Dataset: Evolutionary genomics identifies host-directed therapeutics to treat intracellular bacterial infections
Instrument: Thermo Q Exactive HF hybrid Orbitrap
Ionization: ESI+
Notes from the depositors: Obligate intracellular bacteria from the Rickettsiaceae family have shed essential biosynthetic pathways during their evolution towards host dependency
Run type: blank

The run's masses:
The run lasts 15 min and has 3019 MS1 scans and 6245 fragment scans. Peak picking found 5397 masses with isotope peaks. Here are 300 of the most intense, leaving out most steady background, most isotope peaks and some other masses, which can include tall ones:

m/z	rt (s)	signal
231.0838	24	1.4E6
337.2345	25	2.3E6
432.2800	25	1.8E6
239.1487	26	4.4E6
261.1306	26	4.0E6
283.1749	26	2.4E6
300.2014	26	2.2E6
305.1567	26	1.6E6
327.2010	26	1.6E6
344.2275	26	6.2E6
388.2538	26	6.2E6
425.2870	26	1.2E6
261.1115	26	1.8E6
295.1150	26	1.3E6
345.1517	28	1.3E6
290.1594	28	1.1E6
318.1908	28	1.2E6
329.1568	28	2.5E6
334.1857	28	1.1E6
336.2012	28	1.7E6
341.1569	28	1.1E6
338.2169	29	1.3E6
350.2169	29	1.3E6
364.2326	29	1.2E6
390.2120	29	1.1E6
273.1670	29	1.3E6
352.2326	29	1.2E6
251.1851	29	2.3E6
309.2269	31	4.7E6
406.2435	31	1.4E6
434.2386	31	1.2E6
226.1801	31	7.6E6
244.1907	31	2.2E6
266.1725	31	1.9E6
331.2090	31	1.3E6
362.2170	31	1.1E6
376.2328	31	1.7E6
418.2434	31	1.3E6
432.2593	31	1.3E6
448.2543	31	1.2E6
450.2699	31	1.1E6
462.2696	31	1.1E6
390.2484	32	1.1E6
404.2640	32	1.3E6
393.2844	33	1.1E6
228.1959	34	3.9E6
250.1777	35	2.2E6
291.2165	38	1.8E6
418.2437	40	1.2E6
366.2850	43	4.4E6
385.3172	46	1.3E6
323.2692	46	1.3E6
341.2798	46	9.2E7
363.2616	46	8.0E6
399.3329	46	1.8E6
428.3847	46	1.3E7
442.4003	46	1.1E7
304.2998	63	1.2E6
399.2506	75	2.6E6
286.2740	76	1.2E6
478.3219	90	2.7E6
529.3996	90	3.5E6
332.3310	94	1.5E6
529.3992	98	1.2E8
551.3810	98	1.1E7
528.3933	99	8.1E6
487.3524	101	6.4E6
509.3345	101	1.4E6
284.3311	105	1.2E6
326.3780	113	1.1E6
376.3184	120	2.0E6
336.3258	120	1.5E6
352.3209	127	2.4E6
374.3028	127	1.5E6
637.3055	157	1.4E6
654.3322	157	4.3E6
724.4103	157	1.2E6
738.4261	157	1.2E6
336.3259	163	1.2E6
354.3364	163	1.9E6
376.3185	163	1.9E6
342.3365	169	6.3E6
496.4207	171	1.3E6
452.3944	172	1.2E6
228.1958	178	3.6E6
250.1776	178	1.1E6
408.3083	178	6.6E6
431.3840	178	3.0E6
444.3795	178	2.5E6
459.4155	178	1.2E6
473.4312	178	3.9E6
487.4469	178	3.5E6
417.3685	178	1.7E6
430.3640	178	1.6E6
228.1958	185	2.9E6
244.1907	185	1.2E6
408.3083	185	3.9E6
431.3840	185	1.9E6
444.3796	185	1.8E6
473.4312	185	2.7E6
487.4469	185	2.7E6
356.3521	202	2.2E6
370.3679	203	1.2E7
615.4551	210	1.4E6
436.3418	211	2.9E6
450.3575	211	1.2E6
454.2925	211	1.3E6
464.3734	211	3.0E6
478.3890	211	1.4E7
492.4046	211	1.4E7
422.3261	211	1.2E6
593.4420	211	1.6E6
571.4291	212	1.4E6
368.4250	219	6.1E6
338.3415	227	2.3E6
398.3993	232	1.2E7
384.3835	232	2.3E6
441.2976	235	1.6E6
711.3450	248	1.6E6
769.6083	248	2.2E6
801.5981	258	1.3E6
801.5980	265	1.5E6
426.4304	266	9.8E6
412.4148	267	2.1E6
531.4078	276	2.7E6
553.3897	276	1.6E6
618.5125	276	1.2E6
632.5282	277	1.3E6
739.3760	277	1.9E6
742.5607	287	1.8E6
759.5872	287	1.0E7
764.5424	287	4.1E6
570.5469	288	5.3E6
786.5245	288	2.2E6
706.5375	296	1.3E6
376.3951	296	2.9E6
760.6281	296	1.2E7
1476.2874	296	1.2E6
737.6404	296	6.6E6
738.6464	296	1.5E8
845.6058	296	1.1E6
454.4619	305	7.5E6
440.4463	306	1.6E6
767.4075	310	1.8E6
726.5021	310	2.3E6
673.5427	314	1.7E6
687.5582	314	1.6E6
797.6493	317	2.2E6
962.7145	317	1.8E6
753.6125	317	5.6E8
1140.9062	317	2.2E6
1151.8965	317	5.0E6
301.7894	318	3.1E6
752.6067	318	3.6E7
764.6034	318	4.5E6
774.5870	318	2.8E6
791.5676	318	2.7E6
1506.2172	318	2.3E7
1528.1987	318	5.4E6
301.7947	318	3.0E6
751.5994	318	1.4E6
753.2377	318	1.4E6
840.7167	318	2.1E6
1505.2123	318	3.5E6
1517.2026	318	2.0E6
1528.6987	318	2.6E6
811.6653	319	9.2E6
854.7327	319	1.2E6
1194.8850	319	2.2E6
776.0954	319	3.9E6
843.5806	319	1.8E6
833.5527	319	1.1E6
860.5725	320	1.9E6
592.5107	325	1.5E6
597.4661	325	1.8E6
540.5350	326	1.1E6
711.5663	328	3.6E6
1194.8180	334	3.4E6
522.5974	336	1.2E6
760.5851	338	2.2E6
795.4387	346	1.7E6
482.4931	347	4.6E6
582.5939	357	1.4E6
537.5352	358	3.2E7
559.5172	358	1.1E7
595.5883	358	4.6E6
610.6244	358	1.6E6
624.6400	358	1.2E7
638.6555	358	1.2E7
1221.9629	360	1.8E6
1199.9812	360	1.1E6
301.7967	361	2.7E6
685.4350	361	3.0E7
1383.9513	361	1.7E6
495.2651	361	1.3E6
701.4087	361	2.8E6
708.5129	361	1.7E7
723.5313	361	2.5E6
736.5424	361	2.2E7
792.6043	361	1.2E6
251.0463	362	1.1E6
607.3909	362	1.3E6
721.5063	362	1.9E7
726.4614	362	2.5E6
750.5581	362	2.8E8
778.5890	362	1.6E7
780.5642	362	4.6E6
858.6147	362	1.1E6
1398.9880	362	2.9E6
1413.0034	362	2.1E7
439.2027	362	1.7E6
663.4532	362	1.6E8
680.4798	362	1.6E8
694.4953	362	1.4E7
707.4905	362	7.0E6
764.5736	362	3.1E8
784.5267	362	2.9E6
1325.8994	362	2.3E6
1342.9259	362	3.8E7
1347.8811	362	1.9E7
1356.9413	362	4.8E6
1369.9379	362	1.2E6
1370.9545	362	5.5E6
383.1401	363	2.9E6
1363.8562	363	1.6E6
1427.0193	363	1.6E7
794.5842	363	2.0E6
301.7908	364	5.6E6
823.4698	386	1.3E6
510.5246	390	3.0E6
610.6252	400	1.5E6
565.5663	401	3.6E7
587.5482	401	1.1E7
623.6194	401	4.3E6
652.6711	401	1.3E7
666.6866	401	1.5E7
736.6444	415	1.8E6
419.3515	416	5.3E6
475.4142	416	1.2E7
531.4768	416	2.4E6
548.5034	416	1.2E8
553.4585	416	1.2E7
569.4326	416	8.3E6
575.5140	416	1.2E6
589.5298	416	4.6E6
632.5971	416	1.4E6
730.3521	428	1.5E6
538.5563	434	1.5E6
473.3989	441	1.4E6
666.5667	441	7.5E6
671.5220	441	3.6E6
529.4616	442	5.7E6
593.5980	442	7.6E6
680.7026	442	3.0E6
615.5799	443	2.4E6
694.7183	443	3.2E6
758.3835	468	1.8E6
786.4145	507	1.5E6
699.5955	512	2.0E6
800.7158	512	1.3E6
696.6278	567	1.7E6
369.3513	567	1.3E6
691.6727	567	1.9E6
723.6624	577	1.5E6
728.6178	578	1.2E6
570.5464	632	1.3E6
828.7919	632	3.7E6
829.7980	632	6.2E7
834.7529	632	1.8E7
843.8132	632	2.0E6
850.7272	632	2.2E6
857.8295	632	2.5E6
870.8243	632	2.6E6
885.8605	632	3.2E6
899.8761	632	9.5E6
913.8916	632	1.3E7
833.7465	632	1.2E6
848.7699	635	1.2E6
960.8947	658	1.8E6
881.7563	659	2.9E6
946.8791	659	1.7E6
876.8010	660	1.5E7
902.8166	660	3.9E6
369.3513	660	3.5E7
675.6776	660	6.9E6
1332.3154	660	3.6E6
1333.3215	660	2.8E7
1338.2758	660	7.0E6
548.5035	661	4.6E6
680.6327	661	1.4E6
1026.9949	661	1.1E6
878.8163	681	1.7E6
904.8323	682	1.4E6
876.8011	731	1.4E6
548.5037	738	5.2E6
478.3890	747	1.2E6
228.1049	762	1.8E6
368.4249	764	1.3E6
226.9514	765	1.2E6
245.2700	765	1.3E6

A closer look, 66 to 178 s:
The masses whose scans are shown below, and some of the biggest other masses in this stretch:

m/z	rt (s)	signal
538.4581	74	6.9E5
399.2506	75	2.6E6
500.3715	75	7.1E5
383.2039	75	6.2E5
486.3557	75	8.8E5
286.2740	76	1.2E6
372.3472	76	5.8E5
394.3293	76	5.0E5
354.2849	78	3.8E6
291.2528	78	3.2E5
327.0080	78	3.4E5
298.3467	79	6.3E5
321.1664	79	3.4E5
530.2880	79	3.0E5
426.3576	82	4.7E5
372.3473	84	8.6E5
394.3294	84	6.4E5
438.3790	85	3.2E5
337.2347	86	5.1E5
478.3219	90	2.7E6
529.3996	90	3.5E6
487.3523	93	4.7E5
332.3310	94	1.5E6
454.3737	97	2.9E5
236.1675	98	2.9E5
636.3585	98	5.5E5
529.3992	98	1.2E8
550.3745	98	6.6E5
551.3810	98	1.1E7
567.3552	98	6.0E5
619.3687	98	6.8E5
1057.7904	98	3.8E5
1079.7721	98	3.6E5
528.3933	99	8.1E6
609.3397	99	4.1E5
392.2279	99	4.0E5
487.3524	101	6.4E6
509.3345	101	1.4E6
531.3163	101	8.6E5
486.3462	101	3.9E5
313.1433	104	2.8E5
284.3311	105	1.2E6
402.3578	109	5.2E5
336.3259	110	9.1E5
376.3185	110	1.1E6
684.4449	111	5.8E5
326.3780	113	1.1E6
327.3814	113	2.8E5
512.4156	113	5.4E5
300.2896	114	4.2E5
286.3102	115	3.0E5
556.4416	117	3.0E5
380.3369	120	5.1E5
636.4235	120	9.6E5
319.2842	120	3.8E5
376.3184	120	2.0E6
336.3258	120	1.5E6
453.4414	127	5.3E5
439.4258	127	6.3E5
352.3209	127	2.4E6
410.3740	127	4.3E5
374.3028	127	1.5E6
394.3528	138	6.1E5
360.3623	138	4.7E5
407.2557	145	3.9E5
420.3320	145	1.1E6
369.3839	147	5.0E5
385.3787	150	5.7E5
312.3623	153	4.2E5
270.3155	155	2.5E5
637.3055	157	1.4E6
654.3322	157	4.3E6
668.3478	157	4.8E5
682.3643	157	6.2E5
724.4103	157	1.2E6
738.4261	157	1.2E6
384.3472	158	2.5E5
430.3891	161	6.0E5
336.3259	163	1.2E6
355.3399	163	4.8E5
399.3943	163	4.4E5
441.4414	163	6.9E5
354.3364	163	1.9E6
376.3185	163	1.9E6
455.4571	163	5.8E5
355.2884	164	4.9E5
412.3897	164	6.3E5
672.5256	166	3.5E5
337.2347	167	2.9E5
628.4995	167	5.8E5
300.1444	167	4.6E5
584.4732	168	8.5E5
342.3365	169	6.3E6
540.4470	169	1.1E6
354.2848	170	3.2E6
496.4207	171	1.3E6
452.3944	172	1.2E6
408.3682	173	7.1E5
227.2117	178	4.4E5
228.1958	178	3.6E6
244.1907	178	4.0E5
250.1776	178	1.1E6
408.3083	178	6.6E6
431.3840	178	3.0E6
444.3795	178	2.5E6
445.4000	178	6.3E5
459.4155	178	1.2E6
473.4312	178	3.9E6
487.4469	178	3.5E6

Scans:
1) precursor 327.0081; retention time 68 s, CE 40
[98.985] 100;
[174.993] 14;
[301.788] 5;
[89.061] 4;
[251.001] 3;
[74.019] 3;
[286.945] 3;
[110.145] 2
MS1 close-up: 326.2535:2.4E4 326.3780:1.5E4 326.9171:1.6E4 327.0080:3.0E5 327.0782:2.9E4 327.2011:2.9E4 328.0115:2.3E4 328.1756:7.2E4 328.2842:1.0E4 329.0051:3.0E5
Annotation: Best ion formula, uncertain: C9H19Cl3O4P+.

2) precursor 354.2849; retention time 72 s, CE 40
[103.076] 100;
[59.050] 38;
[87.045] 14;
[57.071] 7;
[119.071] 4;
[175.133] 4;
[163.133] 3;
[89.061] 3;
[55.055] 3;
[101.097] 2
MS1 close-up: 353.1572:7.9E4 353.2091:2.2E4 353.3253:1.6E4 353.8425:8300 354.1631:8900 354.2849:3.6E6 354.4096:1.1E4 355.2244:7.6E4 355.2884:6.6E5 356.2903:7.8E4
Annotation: Likely formula C17H36O6 ([M+NH4]+, ion C17H40NO6+). Estimated probability 0.95.
Structure candidates for C17H36O6 [M+NH4]+, most likely first:
  CCCCOCCOCCOCOCCOCCOCCCC 0.38
  none of these 0.62
Annotated peaks:
  103.076: C5H11O2+
  87.045: C4H7O2+
  59.050: C3H7O+
  57.071: C4H9+

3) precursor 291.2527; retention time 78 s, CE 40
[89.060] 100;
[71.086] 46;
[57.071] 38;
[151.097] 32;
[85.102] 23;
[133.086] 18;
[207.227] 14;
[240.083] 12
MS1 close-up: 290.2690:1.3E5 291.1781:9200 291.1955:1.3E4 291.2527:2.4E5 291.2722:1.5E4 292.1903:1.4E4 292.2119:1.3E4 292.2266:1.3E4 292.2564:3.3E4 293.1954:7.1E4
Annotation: [M+H]+ of C16H34O4; probably 2-[2-(2-decoxyethoxy)ethoxy]ethanol, CCCCCCCCCCOCCOCCOCCO or a near isomer. Estimated probability 0.72. Class: Organooxygen compounds.
Annotated peaks:
  151.097: C6H15O4+
  85.102: C6H13+
  71.086: C5H11+
  57.071: C4H9+

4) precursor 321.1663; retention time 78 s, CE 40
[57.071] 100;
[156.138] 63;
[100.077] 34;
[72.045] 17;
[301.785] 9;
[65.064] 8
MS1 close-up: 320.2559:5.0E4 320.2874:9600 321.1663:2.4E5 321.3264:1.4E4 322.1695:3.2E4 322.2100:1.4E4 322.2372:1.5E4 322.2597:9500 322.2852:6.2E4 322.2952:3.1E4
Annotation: Low-mass fragments fit 100.077 C5H10NO+, 72.045 C3H6NO+, 57.071 C4H9+.

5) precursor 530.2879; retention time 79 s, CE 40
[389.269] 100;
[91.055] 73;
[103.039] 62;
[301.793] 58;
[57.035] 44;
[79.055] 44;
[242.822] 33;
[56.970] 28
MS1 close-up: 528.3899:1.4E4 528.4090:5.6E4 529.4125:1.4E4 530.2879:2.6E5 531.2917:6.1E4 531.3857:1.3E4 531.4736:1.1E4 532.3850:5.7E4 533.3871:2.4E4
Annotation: Best ion formula, uncertain: C26H45NO8P+. Estimated probability 0.73.
Annotated peaks:
  103.039: C4H7O3+
  91.055: C7H7+
  79.055: C6H7+
  57.035: C3H5O+

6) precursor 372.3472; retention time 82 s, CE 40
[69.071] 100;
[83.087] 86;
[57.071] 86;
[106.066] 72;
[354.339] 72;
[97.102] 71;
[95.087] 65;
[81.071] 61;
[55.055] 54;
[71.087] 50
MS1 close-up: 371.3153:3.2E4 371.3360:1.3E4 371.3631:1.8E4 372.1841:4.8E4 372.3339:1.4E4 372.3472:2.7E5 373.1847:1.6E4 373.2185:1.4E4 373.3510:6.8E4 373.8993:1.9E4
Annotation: Composition C22H46NO3+; not identified further. Estimated probability 1.00.
Annotated peaks:
  354.339: C22H44NO2+ (loss of H2O)
  106.066: C7H8N+
  97.102: C7H13+
  95.087: C7H11+
  83.087: C6H11+
  81.071: C6H9+
  71.087: C5H11+
  69.071: C5H9+
  57.071: C4H9+
  55.055: C4H7+

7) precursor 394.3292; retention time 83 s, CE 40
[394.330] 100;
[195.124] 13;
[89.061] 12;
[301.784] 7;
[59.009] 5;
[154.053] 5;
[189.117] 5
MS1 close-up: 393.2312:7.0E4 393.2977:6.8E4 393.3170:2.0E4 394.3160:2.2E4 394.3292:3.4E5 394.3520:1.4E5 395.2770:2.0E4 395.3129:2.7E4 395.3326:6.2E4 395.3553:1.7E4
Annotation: Composition C22H45NNaO3+; not identified further. This ion alone may not settle the call. Estimated probability 0.96.

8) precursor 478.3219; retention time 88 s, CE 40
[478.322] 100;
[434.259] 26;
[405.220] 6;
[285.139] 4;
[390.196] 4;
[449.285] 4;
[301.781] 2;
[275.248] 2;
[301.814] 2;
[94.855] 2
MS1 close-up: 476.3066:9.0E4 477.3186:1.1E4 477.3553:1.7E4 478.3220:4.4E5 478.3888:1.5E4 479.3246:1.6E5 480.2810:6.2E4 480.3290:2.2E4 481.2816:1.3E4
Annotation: Best ion formula, uncertain: C33H40N3+. A better scan would help confirm this.

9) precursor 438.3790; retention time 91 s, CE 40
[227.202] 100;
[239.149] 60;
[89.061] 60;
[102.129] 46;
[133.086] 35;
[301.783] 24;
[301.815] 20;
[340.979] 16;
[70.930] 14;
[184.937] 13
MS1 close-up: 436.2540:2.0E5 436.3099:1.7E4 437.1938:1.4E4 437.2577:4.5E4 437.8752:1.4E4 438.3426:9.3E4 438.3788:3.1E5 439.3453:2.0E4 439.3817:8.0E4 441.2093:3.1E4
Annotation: Composition C23H52NO6+; not identified further. Estimated probability 0.96. Class: Organooxygen compounds.
Annotated peaks:
  227.202: C14H27O2+

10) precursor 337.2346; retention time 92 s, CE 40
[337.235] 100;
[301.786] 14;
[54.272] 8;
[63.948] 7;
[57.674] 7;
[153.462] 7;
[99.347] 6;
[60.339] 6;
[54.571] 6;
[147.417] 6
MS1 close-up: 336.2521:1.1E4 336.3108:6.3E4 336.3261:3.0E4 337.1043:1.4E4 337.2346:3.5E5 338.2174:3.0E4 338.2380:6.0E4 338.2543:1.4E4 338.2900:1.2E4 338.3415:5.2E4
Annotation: Composition C18H34NaO4+; not identified further. This ion alone may not settle the call.

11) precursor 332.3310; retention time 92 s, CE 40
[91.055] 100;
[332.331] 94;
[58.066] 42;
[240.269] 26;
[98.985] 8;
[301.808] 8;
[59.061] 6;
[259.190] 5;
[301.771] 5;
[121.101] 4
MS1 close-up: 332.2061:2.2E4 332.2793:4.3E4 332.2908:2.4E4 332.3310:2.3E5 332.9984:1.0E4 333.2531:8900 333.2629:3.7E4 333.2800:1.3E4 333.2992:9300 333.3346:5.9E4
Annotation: Composition C23H42N+; not identified further. Estimated probability 0.98. Class: Benzene and substituted derivatives. A better scan would help confirm this.
Structure candidates for C23H42N [M]+, most likely first:
  benzyl-dimethyl-tetradecan-2-ylazanium, CCCCCCCCCCCCC(C)[N+](C)(C)Cc1ccccc1 0.11
  Benzyl-dimethyl-tetradecylammonium, CCCCCCCCCCCCCC[N+](C)(C)Cc1ccccc1 0.06
  none of these 0.83
Annotated peaks:
  332.331: C23H42N+ precursor
  91.055: C7H7+
  58.066: C3H8N+

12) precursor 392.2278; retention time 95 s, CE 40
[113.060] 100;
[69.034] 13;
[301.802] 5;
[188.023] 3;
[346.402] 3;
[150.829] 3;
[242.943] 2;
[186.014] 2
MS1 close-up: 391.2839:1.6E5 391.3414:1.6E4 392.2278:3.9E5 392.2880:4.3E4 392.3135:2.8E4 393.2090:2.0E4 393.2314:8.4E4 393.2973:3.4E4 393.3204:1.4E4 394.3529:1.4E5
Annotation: [M+NH4]+ of C18H30O8; a weak lead is C=C(C)C(=O)OCCOCCOCCOCCOCCOC(=O)C(=C)C or something close to it. Estimated probability 0.52.
Structure candidates for C18H30O8 [M+NH4]+, most likely first:
  C=C(C)C(=O)OCCOCCOCCOCCOCCOC(=O)C(=C)C 0.37
  none of these 0.63
Annotated peaks:
  113.060: C6H9O2+
  69.034: C4H5O+

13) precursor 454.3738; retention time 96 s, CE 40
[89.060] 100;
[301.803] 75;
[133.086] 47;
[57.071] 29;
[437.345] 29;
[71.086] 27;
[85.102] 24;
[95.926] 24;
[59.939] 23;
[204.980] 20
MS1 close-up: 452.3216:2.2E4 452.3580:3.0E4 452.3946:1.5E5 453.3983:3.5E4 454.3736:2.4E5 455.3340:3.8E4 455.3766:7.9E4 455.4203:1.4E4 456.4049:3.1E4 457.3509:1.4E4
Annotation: Likely formula C23H48O7 ([M+NH4]+, ion C23H52NO7+). Estimated probability 0.80.
Structure candidates for C23H48O7 [M+NH4]+, most likely first:
  CCCCCCCCCCCOCCOCCOCCOCCOCCOCCO 0.46
  CCCCCCCCCCCCOCC(O)COCCOCCOCCOCCO 0.07
  none of these 0.47
Annotated peaks:
  133.086: C6H13O3+
  89.060: C4H9O2+
  85.102: C6H13+
  71.086: C5H11+
  57.071: C4H9+

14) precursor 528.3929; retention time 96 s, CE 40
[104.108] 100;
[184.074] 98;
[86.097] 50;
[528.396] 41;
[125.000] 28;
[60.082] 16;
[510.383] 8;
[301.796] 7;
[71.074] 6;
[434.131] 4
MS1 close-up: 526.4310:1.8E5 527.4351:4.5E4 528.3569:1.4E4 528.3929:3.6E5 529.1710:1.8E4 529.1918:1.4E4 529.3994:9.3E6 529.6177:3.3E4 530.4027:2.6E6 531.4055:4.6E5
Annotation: Low-mass fragments fit 104.108 C5H14NO+, 86.097 C5H12N+. Commonly read as 104.108 (choline), though other structures fit.

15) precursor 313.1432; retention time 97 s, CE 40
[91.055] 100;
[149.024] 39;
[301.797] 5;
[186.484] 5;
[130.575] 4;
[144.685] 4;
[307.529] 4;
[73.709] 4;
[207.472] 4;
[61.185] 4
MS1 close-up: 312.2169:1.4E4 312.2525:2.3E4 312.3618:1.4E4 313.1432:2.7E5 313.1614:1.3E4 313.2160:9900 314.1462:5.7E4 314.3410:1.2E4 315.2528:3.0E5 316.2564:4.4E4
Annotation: [M+H]+ of C19H20O4; probably Benzyl butyl phthalate, CCCCOC(=O)c1ccccc1C(=O)OCc1ccccc1 or a near isomer. Estimated probability 0.90. Class: Benzene and substituted derivatives.
Annotated peaks:
  149.024: C8H5O3+
  91.055: C7H7+

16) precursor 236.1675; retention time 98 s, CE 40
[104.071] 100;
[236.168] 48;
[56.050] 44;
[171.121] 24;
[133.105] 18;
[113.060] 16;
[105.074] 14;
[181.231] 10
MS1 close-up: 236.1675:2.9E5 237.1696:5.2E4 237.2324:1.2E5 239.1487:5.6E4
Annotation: Low-mass fragments fit 104.071 C4H10NO2+.

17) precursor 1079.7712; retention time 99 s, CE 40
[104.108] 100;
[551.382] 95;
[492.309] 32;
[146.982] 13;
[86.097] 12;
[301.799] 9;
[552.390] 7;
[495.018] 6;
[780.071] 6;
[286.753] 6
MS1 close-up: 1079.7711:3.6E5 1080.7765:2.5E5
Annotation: Low-mass fragments fit 104.108 C5H14NO+, 86.097 C5H12N+. Commonly read as 104.108 (choline), though other structures fit.

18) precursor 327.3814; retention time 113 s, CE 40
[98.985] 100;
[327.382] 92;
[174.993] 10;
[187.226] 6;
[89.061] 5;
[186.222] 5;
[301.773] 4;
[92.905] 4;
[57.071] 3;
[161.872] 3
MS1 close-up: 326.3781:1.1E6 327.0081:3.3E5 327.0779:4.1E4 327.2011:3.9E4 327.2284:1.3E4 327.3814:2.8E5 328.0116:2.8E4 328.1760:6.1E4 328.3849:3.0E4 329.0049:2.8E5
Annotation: Best ion formula, uncertain: C22H48N+. The selected precursor is its M+1 isotope peak. The spectrum may be mixed.

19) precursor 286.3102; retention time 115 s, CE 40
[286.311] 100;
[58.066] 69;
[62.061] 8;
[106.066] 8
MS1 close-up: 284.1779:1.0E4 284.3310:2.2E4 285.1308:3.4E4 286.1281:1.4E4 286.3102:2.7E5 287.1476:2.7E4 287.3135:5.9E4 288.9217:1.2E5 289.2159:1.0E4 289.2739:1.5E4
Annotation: Composition C18H40NO+; not identified further. Estimated probability 0.99.
Annotated peaks:
  286.311: C18H40NO+ precursor
  62.061: C2H8NO+
  58.066: C3H8N+

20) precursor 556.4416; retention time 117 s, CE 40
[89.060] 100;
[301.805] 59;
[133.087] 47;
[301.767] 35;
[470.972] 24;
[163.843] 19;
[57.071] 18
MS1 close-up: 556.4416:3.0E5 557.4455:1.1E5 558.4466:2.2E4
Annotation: Likely formula C28H58O9 ([M+NH4]+, ion C28H62NO9+). Estimated probability 0.94. Class: Organooxygen compounds.
Structure candidates for C28H58O9 [M+NH4]+, most likely first:
  Octaethylene glycol monododecyl ether, CCCCCCCCCCCCOCCOCCOCCOCCOCCOCCOCCOCCO 0.49
  CCCCCCOCCOCCOCCOCCOCCOCCOCCOCCOCCCCCC 0.15
  CCCCCCCCOCCOCCOCCOCCOCCOCCOCCOCCOCCCC 0.09
  CCCCCCCOCCOCCOCCOCCOCCOCCOCCOCCOCCCCC 0.03
  none of these 0.24
Annotated peaks:
  133.087: C6H13O3+
  89.060: C4H9O2+
  57.071: C4H9+

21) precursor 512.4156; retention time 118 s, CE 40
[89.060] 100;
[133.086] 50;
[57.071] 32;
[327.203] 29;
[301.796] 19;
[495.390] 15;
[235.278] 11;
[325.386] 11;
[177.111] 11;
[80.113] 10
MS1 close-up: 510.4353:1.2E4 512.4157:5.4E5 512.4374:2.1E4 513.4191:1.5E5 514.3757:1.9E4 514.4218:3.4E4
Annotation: Likely formula C26H54O8 ([M+NH4]+, ion C26H58NO8+). Estimated probability 0.91. Class: Organooxygen compounds.
Annotated peaks:
  327.203: C14H31O8+
  133.086: C6H13O3+
  89.060: C4H9O2+
  57.071: C4H9+

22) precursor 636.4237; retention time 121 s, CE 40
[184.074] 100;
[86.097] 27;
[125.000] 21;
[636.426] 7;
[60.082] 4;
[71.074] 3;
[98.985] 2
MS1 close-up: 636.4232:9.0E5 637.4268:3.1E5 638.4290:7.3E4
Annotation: Composition C32H63NO9P+; not identified further. Estimated probability 0.99. Class: Glycerophospholipids.
Annotated peaks:
  636.426: C32H63NO9P+ precursor
  184.074: C5H15NO4P+
  125.000: C2H6O4P+
  86.097: C5H12N+
  60.082: C3H10N+

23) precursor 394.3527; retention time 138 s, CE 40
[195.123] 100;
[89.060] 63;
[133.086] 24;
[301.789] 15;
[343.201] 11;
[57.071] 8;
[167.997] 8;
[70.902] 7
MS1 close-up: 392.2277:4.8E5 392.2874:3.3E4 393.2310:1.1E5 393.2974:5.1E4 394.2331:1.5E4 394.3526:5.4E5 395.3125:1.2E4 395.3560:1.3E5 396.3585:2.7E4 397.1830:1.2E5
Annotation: Likely formula C21H44O5 ([M+NH4]+, ion C21H48NO5+). Estimated probability 0.95. Class: Organooxygen compounds.
Structure candidates for C21H44O5 [M+NH4]+, most likely first:
  2-[2-[2-(2-tridecoxyethoxy)ethoxy]ethoxy]ethanol, CCCCCCCCCCCCCOCCOCCOCCOCCO 0.13
  2-[2-[2-(2-tridecan-7-yloxyethoxy)ethoxy]ethoxy]ethanol, CCCCCCC(CCCCCC)OCCOCCOCCOCCO 0.06
  CCCCCCCCCCCC(C)OCCOCCOCCOCCO (in silico) 0.04
  none of these 0.77
Annotated peaks:
  195.123: C8H19O5+
  57.071: C4H9+

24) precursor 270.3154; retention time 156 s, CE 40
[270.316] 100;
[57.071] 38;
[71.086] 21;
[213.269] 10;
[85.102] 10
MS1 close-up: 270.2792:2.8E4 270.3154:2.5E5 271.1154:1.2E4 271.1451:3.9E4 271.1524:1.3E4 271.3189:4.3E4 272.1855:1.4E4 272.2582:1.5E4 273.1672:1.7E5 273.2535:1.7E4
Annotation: Composition C18H40N+; not identified further. Estimated probability 1.00.
Annotated peaks:
  270.316: C18H40N+ precursor
  85.102: C6H13+
  71.086: C5H11+
  57.071: C4H9+

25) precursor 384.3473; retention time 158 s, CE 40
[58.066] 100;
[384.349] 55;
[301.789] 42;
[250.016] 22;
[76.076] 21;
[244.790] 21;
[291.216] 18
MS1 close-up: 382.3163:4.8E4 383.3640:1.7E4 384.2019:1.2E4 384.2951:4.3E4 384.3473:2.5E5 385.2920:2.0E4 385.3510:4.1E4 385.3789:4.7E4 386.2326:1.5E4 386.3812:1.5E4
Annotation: Best ion formula, uncertain: C23H46NO3+. Estimated probability 0.80.
Annotated peaks:
  384.349: C23H46NO3+ precursor
  76.076: C3H10NO+
  58.066: C3H8N+

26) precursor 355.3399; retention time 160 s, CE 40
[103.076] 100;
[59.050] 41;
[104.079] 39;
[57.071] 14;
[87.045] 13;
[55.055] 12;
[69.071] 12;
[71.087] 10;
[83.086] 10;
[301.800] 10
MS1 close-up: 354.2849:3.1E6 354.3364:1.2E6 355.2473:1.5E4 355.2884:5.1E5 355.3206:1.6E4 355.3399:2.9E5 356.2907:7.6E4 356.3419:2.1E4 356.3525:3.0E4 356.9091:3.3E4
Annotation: Composition C22H44NO2+; not identified further. The selected precursor is its M+1 isotope peak. Estimated probability 0.97. The spectrum may be mixed.

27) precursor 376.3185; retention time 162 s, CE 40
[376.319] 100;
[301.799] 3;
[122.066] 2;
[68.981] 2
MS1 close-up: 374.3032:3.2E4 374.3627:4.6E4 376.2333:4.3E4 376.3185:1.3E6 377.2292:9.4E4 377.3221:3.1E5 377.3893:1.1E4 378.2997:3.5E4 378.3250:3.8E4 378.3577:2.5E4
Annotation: Composition C22H43NNaO2+; not identified further. This ion alone may not settle the call.

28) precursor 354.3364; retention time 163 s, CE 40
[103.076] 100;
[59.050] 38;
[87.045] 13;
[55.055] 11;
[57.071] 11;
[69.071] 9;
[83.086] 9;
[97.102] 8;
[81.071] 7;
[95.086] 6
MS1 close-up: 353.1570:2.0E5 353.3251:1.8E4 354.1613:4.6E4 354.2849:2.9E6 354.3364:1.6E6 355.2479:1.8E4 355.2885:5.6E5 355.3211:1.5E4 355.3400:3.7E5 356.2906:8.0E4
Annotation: Best ion formula, uncertain: C22H44NO2+. Estimated probability 0.50. The spectrum may be mixed.
Annotated peaks:
  103.076: C5H11O2+
  97.102: C7H13+
  95.086: C7H11+
  87.045: C4H7O2+
  83.086: C6H11+
  81.071: C6H9+
  69.071: C5H9+
  59.050: C3H7O+
  57.071: C4H9+
  55.055: C4H7+

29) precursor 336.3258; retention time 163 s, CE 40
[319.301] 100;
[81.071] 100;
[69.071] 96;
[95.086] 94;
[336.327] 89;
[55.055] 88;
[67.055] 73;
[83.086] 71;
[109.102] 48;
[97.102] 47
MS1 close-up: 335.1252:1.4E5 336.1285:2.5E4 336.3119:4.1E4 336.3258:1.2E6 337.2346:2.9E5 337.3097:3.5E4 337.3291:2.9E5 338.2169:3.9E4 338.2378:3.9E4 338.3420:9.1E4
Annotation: Comes out with scan 28, and together they fit one molecule, C22H43NO2, as [M+H]+ there and [M+H-H2O]+ here. Without that clue: Tentatively the lipid FA 22:2 amide (C22H41NO, [M+H]+). Estimated probability 0.92.
Annotated peaks:
  336.327: C22H42NO+ precursor
  319.301: C22H39O+ (loss of NH3)
  109.102: C8H13+
  97.102: C7H13+
  95.086: C7H11+
  83.086: C6H11+
  81.071: C6H9+
  69.071: C5H9+
  67.055: C5H7+
  55.055: C4H7+

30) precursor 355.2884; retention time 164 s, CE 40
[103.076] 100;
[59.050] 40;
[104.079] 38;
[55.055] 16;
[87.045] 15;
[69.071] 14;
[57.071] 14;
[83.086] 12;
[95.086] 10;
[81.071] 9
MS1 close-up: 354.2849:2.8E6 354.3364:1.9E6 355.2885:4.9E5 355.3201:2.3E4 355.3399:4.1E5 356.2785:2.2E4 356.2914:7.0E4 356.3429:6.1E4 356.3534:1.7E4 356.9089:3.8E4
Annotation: Likely formula C17H36O6 ([M+NH4]+, ion C17H40NO6+). The selected precursor is its M+1 isotope peak. Estimated probability 0.88.

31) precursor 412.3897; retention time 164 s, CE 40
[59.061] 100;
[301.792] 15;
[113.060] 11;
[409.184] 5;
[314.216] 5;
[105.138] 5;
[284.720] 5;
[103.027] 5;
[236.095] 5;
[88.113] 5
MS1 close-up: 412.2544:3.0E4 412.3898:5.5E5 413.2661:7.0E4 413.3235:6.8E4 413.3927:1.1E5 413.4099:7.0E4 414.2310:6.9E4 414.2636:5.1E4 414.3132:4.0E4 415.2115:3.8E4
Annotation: Tentative formulas, best first: C24H50N3O2+, score 0.51. If right, neutral C24H49N3O2, [M+H]+. If C24H50N3O2+: fragment formulas: 113.060 C6H9O2+, 88.113 C5H14N+, 59.061 C2H7N2+.

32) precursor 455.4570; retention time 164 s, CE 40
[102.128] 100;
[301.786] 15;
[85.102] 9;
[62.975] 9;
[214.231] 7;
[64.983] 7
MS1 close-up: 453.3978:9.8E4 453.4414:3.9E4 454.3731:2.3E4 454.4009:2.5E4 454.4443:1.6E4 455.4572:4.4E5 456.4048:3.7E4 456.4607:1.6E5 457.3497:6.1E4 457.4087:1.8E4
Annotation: Low-mass fragments fit 102.128 C6H16N+. Tentative formulas, best first: C28H59N2O2+, score 0.13.

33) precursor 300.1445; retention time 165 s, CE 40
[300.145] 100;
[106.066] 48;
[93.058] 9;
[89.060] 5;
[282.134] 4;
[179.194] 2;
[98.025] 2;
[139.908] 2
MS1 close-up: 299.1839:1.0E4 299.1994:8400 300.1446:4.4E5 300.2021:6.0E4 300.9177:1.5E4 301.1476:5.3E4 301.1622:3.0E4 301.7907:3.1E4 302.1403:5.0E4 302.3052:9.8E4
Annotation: Tentative formulas, best first: C14H22NO6+, score 0.83. If right, neutral C14H21NO6, [M+H]+. If C14H22NO6+: peaks explained: 106.066 C7H8N+, 89.060 C4H9O2+.

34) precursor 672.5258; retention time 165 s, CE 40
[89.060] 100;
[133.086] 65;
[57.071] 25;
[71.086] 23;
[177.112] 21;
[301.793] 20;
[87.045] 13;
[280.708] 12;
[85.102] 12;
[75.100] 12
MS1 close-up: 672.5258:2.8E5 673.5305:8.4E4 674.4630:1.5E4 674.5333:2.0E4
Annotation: [M+NH4]+ of C34H70O11; a weak lead is CCCCCCCCCCCCCCOCCOCCOCCOCCOCCOCCOCCOCCOCCOCCO or something close to it. Estimated probability 0.53.
Structure candidates for C34H70O11 [M+NH4]+, most likely first:
  CCCCCCCCCCCCCCOCCOCCOCCOCCOCCOCCOCCOCCOCCOCCO 0.46
  none of these 0.54
Annotated peaks:
  133.086: C6H13O3+
  89.060: C4H9O2+
  87.045: C4H7O2+
  85.102: C6H13+
  71.086: C5H11+
  57.071: C4H9+

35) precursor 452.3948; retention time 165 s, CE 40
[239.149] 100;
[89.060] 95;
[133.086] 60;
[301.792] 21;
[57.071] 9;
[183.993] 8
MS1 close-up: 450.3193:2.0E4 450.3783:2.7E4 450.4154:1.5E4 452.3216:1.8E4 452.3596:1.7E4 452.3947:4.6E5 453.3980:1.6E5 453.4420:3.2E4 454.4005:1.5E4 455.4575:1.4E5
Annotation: Composition C24H54NO6+; not identified further. Estimated probability 0.99. Class: Organooxygen compounds.
Annotated peaks:
  57.071: C4H9+

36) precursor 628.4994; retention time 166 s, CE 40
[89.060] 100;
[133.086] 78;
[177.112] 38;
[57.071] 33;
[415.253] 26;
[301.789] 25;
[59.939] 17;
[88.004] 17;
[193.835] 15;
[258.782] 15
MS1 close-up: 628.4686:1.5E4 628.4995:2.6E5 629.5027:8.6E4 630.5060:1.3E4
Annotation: Likely formula C32H66O10 ([M+NH4]+, ion C32H70NO10+). Estimated probability 0.92. Class: Organooxygen compounds. A better scan would help confirm this.
Structure candidates for C32H66O10 [M+NH4]+, most likely first:
  CCCCCCCCCCCCCCOCCOCCOCCOCCOCCOCCOCCOCCOCCO 0.45
  none of these 0.55
Annotated peaks:
  133.086: C6H13O3+
  89.060: C4H9O2+
  57.071: C4H9+

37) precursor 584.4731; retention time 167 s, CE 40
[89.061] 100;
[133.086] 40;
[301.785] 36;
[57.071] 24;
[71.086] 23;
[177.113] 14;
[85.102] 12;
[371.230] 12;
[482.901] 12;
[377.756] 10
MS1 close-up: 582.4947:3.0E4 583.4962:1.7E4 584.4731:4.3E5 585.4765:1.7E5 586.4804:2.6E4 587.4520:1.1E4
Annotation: [M+NH4]+ of C30H62O9; a weak lead is CCCCCCCCCCCCCCOCCOCCOCCOCCOCCOCCOCCOCCO or something close to it. Estimated probability 0.52. Class: Organooxygen compounds.
Structure candidates for C30H62O9 [M+NH4]+, most likely first:
  CCCCCCCCCCCCCCOCCOCCOCCOCCOCCOCCOCCOCCO 0.42
  none of these 0.58
Annotated peaks:
  371.230: C16H35O9+
  177.113: C8H17O4+
  133.086: C6H13O3+
  89.061: C4H9O2+
  85.102: C6H13+
  71.086: C5H11+
  57.071: C4H9+

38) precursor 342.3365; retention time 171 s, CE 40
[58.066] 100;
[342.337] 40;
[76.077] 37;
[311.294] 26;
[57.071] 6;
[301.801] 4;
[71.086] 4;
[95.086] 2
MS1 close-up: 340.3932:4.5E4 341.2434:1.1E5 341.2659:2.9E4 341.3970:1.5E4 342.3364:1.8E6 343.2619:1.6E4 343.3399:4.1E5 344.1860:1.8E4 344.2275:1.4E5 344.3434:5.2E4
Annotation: Likely formula C21H43NO2 ([M+H]+, ion C21H44NO2+). Estimated probability 0.99.
Structure candidates for C21H43NO2 [M+H]+, most likely first:
  N-(2-hydroxyethyl)-N-methyloctadecanamide, CCCCCCCCCCCCCCCCCC(=O)N(C)CCO 0.07
  2-(methylamino)ethyl octadecanoate, CCCCCCCCCCCCCCCCCC(=O)OCCNC 0.03
  none of these 0.90
Annotated peaks:
  342.337: C21H44NO2+ precursor
  76.077: C3H10NO+
  58.066: C3H8N+
  57.071: C4H9+

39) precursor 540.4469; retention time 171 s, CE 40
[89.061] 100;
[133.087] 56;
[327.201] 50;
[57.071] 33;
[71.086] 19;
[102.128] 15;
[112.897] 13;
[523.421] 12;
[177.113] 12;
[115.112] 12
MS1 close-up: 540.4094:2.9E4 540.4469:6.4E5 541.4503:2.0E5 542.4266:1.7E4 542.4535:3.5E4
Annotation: [M+NH4]+ of C28H58O8; a weak lead is CCCCCCCCCCCCCCOCCOCCOCCOCCOCCOCCOCCO or something close to it. Estimated probability 0.58. Class: Organooxygen compounds.
Annotated peaks:
  115.112: C7H15O+
  71.086: C5H11+
  57.071: C4H9+

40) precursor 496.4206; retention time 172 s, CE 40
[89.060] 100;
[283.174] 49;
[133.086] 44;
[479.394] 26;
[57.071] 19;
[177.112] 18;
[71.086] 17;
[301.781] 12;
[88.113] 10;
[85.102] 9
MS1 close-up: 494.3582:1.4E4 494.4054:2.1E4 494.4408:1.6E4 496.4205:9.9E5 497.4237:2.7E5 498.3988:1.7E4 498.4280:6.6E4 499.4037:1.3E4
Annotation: Likely formula C26H54O7 ([M+NH4]+, ion C26H58NO7+). Estimated probability 0.97. Class: Organooxygen compounds.
Structure candidates for C26H54O7 [M+NH4]+, most likely first:
  3,6,9,12,15,18-Hexaoxadotriacontan-1-ol, CCCCCCCCCCCCCCOCCOCCOCCOCCOCCOCCO 0.54
  none of these 0.46
Annotated peaks:
  85.102: C6H13+
  71.086: C5H11+
  57.071: C4H9+

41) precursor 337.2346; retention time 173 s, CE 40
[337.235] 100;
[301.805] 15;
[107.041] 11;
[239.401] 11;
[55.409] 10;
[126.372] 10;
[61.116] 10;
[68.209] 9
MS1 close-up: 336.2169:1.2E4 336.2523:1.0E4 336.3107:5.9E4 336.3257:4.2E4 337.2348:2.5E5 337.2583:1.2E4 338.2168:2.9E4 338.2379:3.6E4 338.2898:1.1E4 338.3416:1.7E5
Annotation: Composition C18H34NaO4+; not identified further. This ion alone may not settle the call.

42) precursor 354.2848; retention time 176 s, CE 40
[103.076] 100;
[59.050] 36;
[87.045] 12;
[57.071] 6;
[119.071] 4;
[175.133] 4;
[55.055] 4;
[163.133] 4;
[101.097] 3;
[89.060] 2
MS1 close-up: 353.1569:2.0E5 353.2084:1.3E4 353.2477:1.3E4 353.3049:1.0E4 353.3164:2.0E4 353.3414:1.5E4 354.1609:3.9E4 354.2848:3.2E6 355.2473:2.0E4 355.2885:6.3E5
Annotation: Likely formula C17H36O6 ([M+NH4]+, ion C17H40NO6+). Estimated probability 0.95. Class: Organooxygen compounds.
Structure candidates for C17H36O6 [M+NH4]+, most likely first:
  CCCCOCCOCCOCOCCOCCOCCCC 0.38
  none of these 0.62
Annotated peaks:
  103.076: C5H11O2+
  87.045: C4H7O2+
  59.050: C3H7O+
  57.071: C4H9+

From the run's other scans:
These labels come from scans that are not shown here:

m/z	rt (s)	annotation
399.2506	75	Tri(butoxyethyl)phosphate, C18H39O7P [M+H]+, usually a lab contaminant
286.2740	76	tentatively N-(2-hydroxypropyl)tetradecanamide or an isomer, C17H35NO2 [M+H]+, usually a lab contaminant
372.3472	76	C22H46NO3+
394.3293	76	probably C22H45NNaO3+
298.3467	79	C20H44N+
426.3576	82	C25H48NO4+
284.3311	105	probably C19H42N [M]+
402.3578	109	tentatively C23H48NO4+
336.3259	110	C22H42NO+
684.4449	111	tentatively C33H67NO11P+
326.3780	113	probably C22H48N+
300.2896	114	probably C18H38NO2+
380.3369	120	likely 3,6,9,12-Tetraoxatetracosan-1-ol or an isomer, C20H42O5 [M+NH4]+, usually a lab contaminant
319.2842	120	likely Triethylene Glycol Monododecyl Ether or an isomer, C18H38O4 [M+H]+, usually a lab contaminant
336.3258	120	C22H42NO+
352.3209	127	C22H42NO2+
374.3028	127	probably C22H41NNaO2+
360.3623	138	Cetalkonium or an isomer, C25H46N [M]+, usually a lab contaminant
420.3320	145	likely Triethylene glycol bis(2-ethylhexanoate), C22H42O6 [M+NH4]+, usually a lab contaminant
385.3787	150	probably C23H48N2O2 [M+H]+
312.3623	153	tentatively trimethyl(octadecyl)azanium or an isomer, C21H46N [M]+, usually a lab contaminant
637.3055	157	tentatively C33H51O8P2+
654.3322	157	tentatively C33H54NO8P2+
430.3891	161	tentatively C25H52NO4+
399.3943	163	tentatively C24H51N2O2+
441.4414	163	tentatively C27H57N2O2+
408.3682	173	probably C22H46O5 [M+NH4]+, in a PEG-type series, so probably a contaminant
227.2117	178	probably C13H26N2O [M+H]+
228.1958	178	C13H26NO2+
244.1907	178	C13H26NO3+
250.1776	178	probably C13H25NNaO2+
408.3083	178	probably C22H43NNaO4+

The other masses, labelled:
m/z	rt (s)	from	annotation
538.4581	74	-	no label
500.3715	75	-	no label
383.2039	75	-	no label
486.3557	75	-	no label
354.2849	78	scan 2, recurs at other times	probably C17H36O6 [M+NH4]+ (perhaps background, or a peak's tail)
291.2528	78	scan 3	likely 2-[2-(2-decoxyethoxy)ethoxy]ethanol or an isomer, C16H34O4 [M+H]+, usually a lab contaminant
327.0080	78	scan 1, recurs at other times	tentatively C9H19Cl3O4P+ (perhaps background, or a peak's tail)
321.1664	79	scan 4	no label
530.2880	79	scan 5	tentatively C26H45NO8P+
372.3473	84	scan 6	C22H46NO3+
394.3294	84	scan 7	probably C22H45NNaO3+
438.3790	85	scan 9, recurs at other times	C23H52NO6+ (perhaps background, or a peak's tail)
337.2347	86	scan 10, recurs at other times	probably C18H34NaO4+ (perhaps background, or a peak's tail)
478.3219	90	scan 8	tentatively C33H40N3+
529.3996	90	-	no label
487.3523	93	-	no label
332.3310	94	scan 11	probably C23H42N+
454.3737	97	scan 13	probably C23H48O7 [M+NH4]+
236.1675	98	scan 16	no label
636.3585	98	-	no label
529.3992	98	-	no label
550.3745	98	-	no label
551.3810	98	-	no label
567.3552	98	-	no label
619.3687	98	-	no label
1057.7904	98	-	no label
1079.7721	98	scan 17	no label
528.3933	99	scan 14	no label
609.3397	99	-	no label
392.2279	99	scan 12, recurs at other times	tentatively C=C(C)C(=O)OCCOCCOCCOCCOCCOC(=O)C(=C)C or an isomer, C18H30O8 [M+NH4]+, usually a lab contaminant (perhaps background, or a peak's tail)
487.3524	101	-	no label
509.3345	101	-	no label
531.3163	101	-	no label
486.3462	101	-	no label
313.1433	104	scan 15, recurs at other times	likely Benzyl butyl phthalate or an isomer, C19H20O4 [M+H]+, usually a lab contaminant (perhaps background, or a peak's tail)
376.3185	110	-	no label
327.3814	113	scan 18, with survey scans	probably an isotope peak of 326.3780
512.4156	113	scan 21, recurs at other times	probably C26H54O8 [M+NH4]+ (perhaps background, or a peak's tail)
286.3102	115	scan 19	C18H40NO+
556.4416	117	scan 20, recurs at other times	probably C28H58O9 [M+NH4]+ (perhaps background, or a peak's tail)
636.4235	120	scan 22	C32H63NO9P+
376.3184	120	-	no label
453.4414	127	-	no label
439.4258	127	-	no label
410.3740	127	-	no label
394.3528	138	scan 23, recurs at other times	probably C21H44O5 [M+NH4]+ (perhaps background, or a peak's tail)
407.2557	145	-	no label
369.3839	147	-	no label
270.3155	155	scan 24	C18H40N+
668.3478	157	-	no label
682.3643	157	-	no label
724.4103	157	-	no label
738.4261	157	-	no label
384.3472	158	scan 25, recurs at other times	tentatively C23H46NO3+ (perhaps background, or a peak's tail)
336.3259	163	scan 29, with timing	tentatively FA 22:2 amide, C22H41NO [M+H]+, usually a lab contaminant, though it may just be [M+H-H2O]+ of the molecule that gives 354.3364 (tentatively C22H43NO2)
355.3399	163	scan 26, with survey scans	probably an isotope peak of 354.3364
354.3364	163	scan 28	tentatively C22H44NO2+ (the spectrum may be mixed), which with 376.3185 fits [M+H]+ of C22H43NO2
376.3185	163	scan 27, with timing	probably [M+Na]+ of the molecule that gives 354.3364 (tentatively C22H43NO2)
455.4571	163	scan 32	no label
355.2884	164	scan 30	perhaps an isotope peak of C17H40NO6+
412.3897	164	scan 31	no label
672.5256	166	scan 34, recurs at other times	tentatively CCCCCCCCCCCCCCOCCOCCOCCOCCOCCOCCOCCOCCOCCOCCO or an isomer, C34H70O11 [M+NH4]+, usually a lab contaminant (perhaps background, or a peak's tail)
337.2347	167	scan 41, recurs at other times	probably C18H34NaO4+ (perhaps background, or a peak's tail)
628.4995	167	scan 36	probably C32H66O10 [M+NH4]+, in a PEG-type series, so probably a contaminant
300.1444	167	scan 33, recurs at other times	no label (perhaps background, or a peak's tail)
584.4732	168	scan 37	tentatively CCCCCCCCCCCCCCOCCOCCOCCOCCOCCOCCOCCOCCO or an isomer, C30H62O9 [M+NH4]+, usually a lab contaminant
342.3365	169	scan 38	probably C21H43NO2 [M+H]+
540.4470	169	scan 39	tentatively CCCCCCCCCCCCCCOCCOCCOCCOCCOCCOCCOCCO or an isomer, C28H58O8 [M+NH4]+, usually a lab contaminant
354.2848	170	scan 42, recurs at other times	probably C17H36O6 [M+NH4]+ (perhaps background, or a peak's tail)
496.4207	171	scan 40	probably C26H54O7 [M+NH4]+, in a PEG-type series, so probably a contaminant
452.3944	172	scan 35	C24H54NO6+, in a PEG-type series, so probably a contaminant
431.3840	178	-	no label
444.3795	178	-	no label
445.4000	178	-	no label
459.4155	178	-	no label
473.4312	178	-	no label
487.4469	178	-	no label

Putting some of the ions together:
- At 163 s, 2 masses probably come from one molecule, C22H43NO2: 354.3364 [M+H]+ and 376.3185 [M+Na]+.